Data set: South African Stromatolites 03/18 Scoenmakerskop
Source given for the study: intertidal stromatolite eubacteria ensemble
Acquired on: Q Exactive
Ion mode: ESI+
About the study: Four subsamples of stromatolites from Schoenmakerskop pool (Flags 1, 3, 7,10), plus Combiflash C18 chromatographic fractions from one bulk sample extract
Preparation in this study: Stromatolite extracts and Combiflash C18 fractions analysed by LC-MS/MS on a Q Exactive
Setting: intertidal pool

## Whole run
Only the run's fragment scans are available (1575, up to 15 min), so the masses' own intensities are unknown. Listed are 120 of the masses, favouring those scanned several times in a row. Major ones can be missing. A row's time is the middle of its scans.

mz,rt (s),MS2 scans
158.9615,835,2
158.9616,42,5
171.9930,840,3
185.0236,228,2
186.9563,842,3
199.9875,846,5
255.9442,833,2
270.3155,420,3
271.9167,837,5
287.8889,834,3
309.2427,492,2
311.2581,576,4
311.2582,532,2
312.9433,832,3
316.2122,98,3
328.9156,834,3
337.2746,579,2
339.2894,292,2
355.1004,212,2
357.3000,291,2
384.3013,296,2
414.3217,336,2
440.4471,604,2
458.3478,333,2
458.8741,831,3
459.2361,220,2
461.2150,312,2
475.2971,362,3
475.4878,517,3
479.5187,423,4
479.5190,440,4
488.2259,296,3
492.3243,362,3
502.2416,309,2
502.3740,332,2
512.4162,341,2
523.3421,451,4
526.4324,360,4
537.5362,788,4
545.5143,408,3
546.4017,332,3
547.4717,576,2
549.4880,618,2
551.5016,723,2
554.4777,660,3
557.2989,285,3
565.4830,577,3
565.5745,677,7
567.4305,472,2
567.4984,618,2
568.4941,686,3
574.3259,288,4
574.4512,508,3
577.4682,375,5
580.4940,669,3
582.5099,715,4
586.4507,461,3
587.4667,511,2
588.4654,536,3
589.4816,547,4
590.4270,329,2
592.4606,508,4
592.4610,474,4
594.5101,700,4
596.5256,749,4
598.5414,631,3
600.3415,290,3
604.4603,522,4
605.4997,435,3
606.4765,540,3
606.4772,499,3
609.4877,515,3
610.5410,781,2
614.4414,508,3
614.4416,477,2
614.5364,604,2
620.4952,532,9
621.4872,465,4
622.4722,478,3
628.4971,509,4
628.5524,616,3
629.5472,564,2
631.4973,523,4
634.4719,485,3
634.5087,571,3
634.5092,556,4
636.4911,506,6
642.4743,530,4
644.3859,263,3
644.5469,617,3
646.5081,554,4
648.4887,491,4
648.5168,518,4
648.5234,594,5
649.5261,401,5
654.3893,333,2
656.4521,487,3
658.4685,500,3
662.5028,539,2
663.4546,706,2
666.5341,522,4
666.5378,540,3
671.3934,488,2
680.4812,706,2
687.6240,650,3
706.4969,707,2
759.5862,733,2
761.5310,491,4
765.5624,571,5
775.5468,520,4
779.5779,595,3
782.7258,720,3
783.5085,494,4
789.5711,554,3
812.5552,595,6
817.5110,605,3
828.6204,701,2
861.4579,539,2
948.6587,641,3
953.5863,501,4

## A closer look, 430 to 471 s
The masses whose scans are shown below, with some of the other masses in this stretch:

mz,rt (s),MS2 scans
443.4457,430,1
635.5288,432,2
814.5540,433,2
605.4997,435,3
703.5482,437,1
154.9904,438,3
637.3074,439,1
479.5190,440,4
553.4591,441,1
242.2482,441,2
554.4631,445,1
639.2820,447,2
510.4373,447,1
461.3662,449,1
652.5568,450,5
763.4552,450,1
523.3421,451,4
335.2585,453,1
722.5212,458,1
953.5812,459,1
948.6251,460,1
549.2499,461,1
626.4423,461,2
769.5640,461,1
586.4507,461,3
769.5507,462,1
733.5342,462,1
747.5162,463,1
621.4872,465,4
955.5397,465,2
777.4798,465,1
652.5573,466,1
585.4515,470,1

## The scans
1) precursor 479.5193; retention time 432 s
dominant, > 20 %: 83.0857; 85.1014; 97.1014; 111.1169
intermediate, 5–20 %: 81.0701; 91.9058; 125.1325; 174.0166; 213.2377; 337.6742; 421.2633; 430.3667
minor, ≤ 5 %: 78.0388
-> Likely formula C33H66O ([M+H]+, ion C33H67O+). (p = 0.84)

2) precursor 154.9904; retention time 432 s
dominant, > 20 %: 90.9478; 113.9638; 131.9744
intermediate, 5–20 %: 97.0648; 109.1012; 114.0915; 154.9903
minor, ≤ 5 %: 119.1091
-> Likely iron adduct ion: FeC4H7N2O+. (p = 0.92)

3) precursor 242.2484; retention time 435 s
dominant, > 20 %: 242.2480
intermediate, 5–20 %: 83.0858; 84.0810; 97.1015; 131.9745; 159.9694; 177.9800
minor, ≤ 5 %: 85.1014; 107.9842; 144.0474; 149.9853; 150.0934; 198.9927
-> Likely formula C15H31NO ([M+H]+, ion C15H32NO+).

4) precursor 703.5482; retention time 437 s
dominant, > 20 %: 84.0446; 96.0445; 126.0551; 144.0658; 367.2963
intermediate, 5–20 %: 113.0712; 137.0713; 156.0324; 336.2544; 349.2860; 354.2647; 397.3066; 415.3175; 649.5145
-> Low-mass fragments fit 144.0658 C6H10NO3+, 126.0551 C6H8NO2+, 113.0712 C5H9N2O+, 96.0445 C5H6NO+, 84.0446 C4H6NO+. Possible markers: 84.0446 (glutamate or glutamine fragment). Tentative formulas, best first: C38H75N2O9+ 0.78. Top candidate: [M+H]+ of C38H74N2O9.

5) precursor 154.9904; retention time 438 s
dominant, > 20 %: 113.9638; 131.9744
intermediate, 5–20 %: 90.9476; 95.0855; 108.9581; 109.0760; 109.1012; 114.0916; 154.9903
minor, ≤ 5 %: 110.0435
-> Likely iron adduct ion: FeC4H7N2O+. (p = 0.92)

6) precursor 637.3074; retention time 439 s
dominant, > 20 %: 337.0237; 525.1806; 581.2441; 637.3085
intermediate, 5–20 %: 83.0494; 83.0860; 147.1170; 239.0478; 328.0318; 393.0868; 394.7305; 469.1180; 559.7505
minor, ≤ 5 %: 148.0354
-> Neutral losses: C4H8 to 581.2441. Tentatively CC(C)(C)c1ccc(OP2(=O)OCC3(CO2)COP(=O)(Oc2ccc(C(C)(C)C)cc2C(C)(C)C)OC3)c(C(C)(C)C)c1 (C33H50O8P2, [M+H]+). (p = 0.64).
Candidates for C33H50O8P2 [M+H]+, with the chance of each: 64% CC(C)(C)c1ccc(OP2(=O)OCC3(CO2)COP(=O)(Oc2ccc(C(C)(C)C)cc2C(C)(C)C)OC3)c(C(C)(C)C)c1; 36% none of these

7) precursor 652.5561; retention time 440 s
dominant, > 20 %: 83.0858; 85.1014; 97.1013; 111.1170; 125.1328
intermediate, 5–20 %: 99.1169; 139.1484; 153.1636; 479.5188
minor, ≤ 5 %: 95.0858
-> Low-mass fragments fit 125.1328 C9H17+, 111.1170 C8H15+, 97.1013 C7H13+, 85.1014 C6H13+, 83.0858 C6H11+. Tentative formulas, best first: C45H70N3+ 0.17.

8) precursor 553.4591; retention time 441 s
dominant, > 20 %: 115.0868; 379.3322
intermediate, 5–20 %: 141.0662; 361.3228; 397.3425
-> Likely formula C32H60N2O5 ([M+H]+, ion C32H61N2O5+). (p = 0.95) Class: Carboxylic acids and derivatives.

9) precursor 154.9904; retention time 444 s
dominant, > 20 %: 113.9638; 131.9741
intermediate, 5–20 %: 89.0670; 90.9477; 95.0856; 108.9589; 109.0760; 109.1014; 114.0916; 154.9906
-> Likely iron adduct ion: FeC4H7N2O+. (p = 0.92)

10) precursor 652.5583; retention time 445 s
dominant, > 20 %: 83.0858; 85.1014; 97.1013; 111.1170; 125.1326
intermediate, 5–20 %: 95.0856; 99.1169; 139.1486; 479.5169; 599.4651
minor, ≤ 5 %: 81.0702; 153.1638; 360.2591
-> Low-mass fragments fit 125.1326 C9H17+, 111.1170 C8H15+, 97.1013 C7H13+, 85.1014 C6H13+, 83.0858 C6H11+.

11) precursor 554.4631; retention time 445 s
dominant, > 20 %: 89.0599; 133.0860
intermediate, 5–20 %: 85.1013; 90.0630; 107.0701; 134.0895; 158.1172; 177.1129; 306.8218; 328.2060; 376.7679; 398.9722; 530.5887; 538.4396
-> Likely formula C29H60O8 ([M+NH4]+, ion C29H64NO8+). (p = 0.94). Class: Organooxygen compounds.
Candidates for C29H60O8 [M+NH4]+, with the chance of each: 48% CCCCCCCCCCCCCCCOCCOCCOCCOCCOCCOCCOCCO; 52% none of these

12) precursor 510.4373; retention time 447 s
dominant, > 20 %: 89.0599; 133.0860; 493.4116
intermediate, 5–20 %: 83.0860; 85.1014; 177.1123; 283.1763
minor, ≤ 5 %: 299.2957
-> Likely formula C27H56O7 ([M+NH4]+, ion C27H60NO7+). (p = 0.98). Class: Organooxygen compounds.
Candidates for C27H56O7 [M+NH4]+, with the chance of each: 50% CCCCCCCCCCCCCCCOCCOCCOCCOCCOCCOCCO; 50% none of these

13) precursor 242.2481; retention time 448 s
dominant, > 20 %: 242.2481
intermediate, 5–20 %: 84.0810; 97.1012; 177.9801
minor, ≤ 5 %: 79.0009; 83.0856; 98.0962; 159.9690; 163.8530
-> Likely formula C15H31NO ([M+H]+, ion C15H32NO+). (p = 0.85).
Candidates for C15H31NO [M+H]+, with the chance of each: 23% octapinol, CCCC(CCC)CC1CCN(CCO)CC1; 3% CCCCCCCCCCC=CCC(O)CN (in silico); 74% none of these

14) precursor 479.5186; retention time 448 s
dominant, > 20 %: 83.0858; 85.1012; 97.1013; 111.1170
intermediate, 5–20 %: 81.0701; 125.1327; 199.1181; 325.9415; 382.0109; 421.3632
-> Likely formula C33H66O ([M+H]+, ion C33H67O+). (p = 0.85)

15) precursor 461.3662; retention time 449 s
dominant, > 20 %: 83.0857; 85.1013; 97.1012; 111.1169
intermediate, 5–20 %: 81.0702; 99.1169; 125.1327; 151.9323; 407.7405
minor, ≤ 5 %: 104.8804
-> Low-mass fragments fit 125.1327 C9H17+, 111.1169 C8H15+, 97.1012 C7H13+, 85.1013 C6H13+, 83.0857 C6H11+. Tentative formulas, best first: C26H53O4S+ 0.50. Top candidate: [M+H]+ of C26H52O4S.

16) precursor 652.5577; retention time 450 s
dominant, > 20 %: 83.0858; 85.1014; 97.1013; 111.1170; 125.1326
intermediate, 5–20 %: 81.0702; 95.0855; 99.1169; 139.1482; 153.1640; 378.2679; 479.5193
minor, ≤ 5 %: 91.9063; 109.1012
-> Low-mass fragments fit 125.1326 C9H17+, 111.1170 C8H15+, 97.1013 C7H13+, 85.1014 C6H13+, 83.0858 C6H11+.

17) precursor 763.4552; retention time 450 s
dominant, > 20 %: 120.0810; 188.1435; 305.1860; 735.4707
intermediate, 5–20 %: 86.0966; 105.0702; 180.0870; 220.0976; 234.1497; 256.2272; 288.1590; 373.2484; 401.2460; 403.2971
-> Low-mass fragments fit 120.0810 C8H10N+, 105.0702 C8H9+, 86.0966 C5H12N+. Possible markers: 120.0810 (phenylalanine immonium), 86.0966 (leucine or isoleucine immonium).

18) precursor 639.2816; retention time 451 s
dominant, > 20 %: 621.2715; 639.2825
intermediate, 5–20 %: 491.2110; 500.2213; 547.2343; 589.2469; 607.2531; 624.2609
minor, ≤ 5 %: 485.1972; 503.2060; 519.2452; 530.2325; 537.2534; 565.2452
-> Neutral losses: H2O to 621.2715. Likely formula C36H38N4O7 ([M+H]+, ion C36H39N4O7+). (p = 0.80) Class: Tetrapyrroles and derivatives.

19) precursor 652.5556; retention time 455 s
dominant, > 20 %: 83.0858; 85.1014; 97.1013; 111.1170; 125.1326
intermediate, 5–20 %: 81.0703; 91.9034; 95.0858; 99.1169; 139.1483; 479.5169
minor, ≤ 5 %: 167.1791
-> Low-mass fragments fit 125.1326 C9H17+, 111.1170 C8H15+, 97.1013 C7H13+, 85.1014 C6H13+, 83.0858 C6H11+.

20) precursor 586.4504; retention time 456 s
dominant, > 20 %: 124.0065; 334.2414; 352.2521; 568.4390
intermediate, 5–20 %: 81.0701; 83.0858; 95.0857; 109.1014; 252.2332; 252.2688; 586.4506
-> Neutral losses: H2O to 568.4390. Likely formula C33H63NO5S ([M+H]+, ion C33H64NO5S+). (p = 0.74) Class: Fatty Acyls.

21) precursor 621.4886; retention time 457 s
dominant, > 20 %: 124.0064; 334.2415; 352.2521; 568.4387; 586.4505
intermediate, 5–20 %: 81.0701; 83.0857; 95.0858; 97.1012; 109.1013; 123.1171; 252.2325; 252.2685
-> Neutral losses: H2O + NH3 to 586.4505. [M+NH4]+ of C33H65NO6S; a weak lead is CCCCCCCCC=CCCCCC(O)C(=O)NC(CS(=O)(=O)O)C(O)CCCCCCCCCCCCCC or something close to it. (p = 0.59) Class: Fatty Acyls.

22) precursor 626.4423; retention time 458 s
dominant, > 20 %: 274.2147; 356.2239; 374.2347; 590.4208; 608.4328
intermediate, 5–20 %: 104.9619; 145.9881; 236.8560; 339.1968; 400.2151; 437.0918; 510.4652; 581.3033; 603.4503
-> Comes out with scan 21, and together they fit one molecule, C33H65NO6S, as [M+NH4]+ there and [M+Na]+ here. Neutral losses: H2O to 608.4328, 2 H2O to 590.4208. [M+Na]+ of C33H65NO6S; a weak lead is CCCCCCCCC=CCCCCC(O)C(=O)NC(CS(=O)(=O)O)C(O)CCCCCCCCCCCCCC or something close to it. (p = 0.55) Class: Fatty Acyls. Another ion of the same compound would help confirm this.

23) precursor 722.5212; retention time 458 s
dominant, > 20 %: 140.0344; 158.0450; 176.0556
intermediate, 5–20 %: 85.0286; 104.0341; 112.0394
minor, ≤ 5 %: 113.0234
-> The ion is C41H72NO9+. (p = 0.98) Class: Prenol lipids.

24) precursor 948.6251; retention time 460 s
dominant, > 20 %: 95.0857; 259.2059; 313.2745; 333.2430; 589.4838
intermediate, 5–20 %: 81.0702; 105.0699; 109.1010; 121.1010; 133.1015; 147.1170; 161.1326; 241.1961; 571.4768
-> Low-mass fragments fit 161.1326 C12H17+, 147.1170 C11H15+, 133.1015 C10H13+, 95.0857 C7H11+, 81.0702 C6H9+.

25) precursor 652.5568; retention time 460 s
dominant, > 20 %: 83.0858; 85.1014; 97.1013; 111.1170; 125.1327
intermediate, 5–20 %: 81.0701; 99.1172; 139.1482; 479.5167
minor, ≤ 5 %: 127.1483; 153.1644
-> Low-mass fragments fit 125.1327 C9H17+, 111.1170 C8H15+, 97.1013 C7H13+, 85.1014 C6H13+, 83.0858 C6H11+.

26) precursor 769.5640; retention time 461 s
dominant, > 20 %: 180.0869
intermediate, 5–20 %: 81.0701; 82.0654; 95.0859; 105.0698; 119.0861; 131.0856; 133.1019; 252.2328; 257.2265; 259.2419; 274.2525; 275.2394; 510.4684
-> Low-mass fragments fit 131.0856 C10H11+, 119.0861 C9H11+, 105.0698 C8H9+, 95.0859 C7H11+, 81.0701 C6H9+.

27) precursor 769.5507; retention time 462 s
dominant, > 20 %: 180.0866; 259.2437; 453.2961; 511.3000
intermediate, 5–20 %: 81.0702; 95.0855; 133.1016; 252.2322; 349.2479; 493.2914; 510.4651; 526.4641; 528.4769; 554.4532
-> Low-mass fragments fit 133.1016 C10H13+, 95.0855 C7H11+, 81.0702 C6H9+.

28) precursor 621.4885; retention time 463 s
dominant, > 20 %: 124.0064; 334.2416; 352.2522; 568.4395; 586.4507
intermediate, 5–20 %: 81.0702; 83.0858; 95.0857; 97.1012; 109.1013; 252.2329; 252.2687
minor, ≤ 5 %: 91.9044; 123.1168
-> Neutral losses: H2O + NH3 to 586.4507. [M+NH4]+ of C33H65NO6S; a weak lead is CCCCCCCCC=CCCCCC(O)C(=O)NC(CS(=O)(=O)O)C(O)CCCCCCCCCCCCCC or something close to it. (p = 0.59) Class: Fatty Acyls.

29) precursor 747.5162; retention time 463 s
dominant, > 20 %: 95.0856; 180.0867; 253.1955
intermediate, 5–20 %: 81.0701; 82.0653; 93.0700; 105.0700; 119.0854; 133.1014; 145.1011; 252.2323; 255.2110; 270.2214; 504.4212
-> Low-mass fragments fit 133.1014 C10H13+, 105.0700 C8H9+, 95.0856 C7H11+, 82.0653 C5H8N+, 81.0701 C6H9+. Tentative formulas, best first: C42H71N2O9+ 0.35.

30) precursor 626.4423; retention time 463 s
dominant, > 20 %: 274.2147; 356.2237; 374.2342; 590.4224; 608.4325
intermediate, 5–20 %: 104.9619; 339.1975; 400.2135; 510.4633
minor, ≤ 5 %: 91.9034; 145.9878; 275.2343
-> Comes out with scan 21, and together they fit one molecule, C33H65NO6S, as [M+NH4]+ there and [M+Na]+ here. Neutral losses: H2O to 608.4325, 2 H2O to 590.4224. [M+Na]+ of C33H65NO6S; a weak lead is CCCCCCCCC=CCCCCC(O)C(=O)NC(CS(=O)(=O)O)C(O)CCCCCCCCCCCCCC or something close to it. (p = 0.55) Class: Fatty Acyls. Another ion of the same compound would help confirm this.

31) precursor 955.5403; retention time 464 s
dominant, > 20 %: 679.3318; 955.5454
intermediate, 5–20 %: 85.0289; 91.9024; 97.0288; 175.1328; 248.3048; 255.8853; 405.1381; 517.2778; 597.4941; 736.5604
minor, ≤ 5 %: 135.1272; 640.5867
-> Low-mass fragments fit 97.0288 C5H5O2+, 85.0289 C4H5O2+.

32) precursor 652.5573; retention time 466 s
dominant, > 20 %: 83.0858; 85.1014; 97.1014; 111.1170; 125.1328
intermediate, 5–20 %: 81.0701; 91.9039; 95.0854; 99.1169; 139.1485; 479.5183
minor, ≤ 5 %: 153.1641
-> Low-mass fragments fit 125.1328 C9H17+, 111.1170 C8H15+, 97.1014 C7H13+, 85.1014 C6H13+, 83.0858 C6H11+.

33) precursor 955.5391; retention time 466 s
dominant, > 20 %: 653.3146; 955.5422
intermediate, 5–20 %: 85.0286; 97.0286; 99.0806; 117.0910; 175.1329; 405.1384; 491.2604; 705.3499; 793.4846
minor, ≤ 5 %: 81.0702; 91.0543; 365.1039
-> Neutral losses: C6H10O5 to 793.4846. Low-mass fragments fit 117.0910 C6H13O2+, 99.0806 C6H11O+, 97.0286 C5H5O2+, 91.0543 C7H7+, 85.0286 C4H5O2+.

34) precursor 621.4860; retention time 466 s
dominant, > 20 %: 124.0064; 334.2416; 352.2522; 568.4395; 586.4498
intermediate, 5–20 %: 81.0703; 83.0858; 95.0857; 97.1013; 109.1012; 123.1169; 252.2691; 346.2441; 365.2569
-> Neutral losses: H2O + NH3 to 586.4498. [M+NH4]+ of C33H65NO6S; a weak lead is CCCCCCCCC=CCCCCC(O)C(=O)NC(CS(=O)(=O)O)C(O)CCCCCCCCCCCCCC or something close to it. (p = 0.59) Class: Fatty Acyls.

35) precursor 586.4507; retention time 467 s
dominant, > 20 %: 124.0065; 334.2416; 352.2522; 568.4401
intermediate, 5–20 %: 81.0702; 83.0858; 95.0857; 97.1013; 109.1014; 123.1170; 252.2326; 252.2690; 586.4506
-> Comes out with scan 21, and the two masses fit one molecule, C33H65NO6S, as [M+NH4]+ there and [M+H-H2O]+ here. The ion is then C33H64NO5S+.

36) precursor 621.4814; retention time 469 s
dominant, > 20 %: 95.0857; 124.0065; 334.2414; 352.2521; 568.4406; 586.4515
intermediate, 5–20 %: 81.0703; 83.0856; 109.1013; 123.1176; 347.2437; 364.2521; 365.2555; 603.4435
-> Low-mass fragments fit 109.1013 C8H13+, 95.0857 C7H11+, 83.0856 C6H11+, 81.0703 C6H9+.

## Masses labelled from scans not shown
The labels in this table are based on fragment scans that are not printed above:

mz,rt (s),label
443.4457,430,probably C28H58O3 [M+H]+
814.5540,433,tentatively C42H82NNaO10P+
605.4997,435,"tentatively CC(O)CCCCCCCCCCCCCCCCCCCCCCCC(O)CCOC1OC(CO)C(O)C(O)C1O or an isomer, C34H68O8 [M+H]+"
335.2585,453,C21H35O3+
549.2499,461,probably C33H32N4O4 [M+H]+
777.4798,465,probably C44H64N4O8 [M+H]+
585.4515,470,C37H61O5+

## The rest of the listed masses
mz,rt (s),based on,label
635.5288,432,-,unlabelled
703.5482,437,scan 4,unlabelled
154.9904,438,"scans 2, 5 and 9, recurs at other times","probably an iron adduct ion (perhaps background, or a peak's tail)"
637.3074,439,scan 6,"tentatively CC(C)(C)c1ccc(OP2(=O)OCC3(CO2)COP(=O)(Oc2ccc(C(C)(C)C)cc2C(C)(C)C)OC3)c(C(C)(C)C)c1, C33H50O8P2 [M+H]+, usually a lab contaminant"
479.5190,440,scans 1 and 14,probably C33H66O [M+H]+
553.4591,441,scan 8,probably C32H60N2O5 [M+H]+
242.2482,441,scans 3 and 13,probably C15H31NO [M+H]+
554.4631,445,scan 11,probably C29H60O8 [M+NH4]+
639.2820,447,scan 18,probably C36H38N4O7 [M+H]+
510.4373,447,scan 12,probably C27H56O7 [M+NH4]+
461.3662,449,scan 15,unlabelled
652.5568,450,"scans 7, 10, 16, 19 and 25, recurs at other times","unlabelled (perhaps background, or a peak's tail)"
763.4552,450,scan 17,unlabelled
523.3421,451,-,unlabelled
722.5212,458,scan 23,C41H72NO9+
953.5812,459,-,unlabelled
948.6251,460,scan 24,unlabelled
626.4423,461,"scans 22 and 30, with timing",probably [M+Na]+ of the molecule that gives 621.4872 (C33H65NO6S)
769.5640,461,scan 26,unlabelled
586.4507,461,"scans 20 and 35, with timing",probably [M+H-H2O]+ of the molecule that gives 621.4872 (C33H65NO6S)
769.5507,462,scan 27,unlabelled
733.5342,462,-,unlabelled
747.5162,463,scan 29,unlabelled
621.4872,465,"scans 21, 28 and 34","tentatively CCCCCCCCC=CCCCCC(O)C(=O)NC(CS(=O)(=O)O)C(O)CCCCCCCCCCCCCC or an isomer, C33H65NO6S [M+NH4]+"
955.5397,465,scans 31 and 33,unlabelled
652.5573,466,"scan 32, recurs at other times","unlabelled (perhaps background, or a peak's tail)"

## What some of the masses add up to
- At 465 s, 3 masses probably come from one molecule, tentatively CCCCCCCCC=CCCCCC(O)C(=O)NC(CS(=O)(=O)O)C(O)CCCCCCCCCCCCCC or an isomer (C33H65NO6S): 621.4872 [M+NH4]+, 626.4423 [M+Na]+ and 586.4507 [M+H-H2O]+.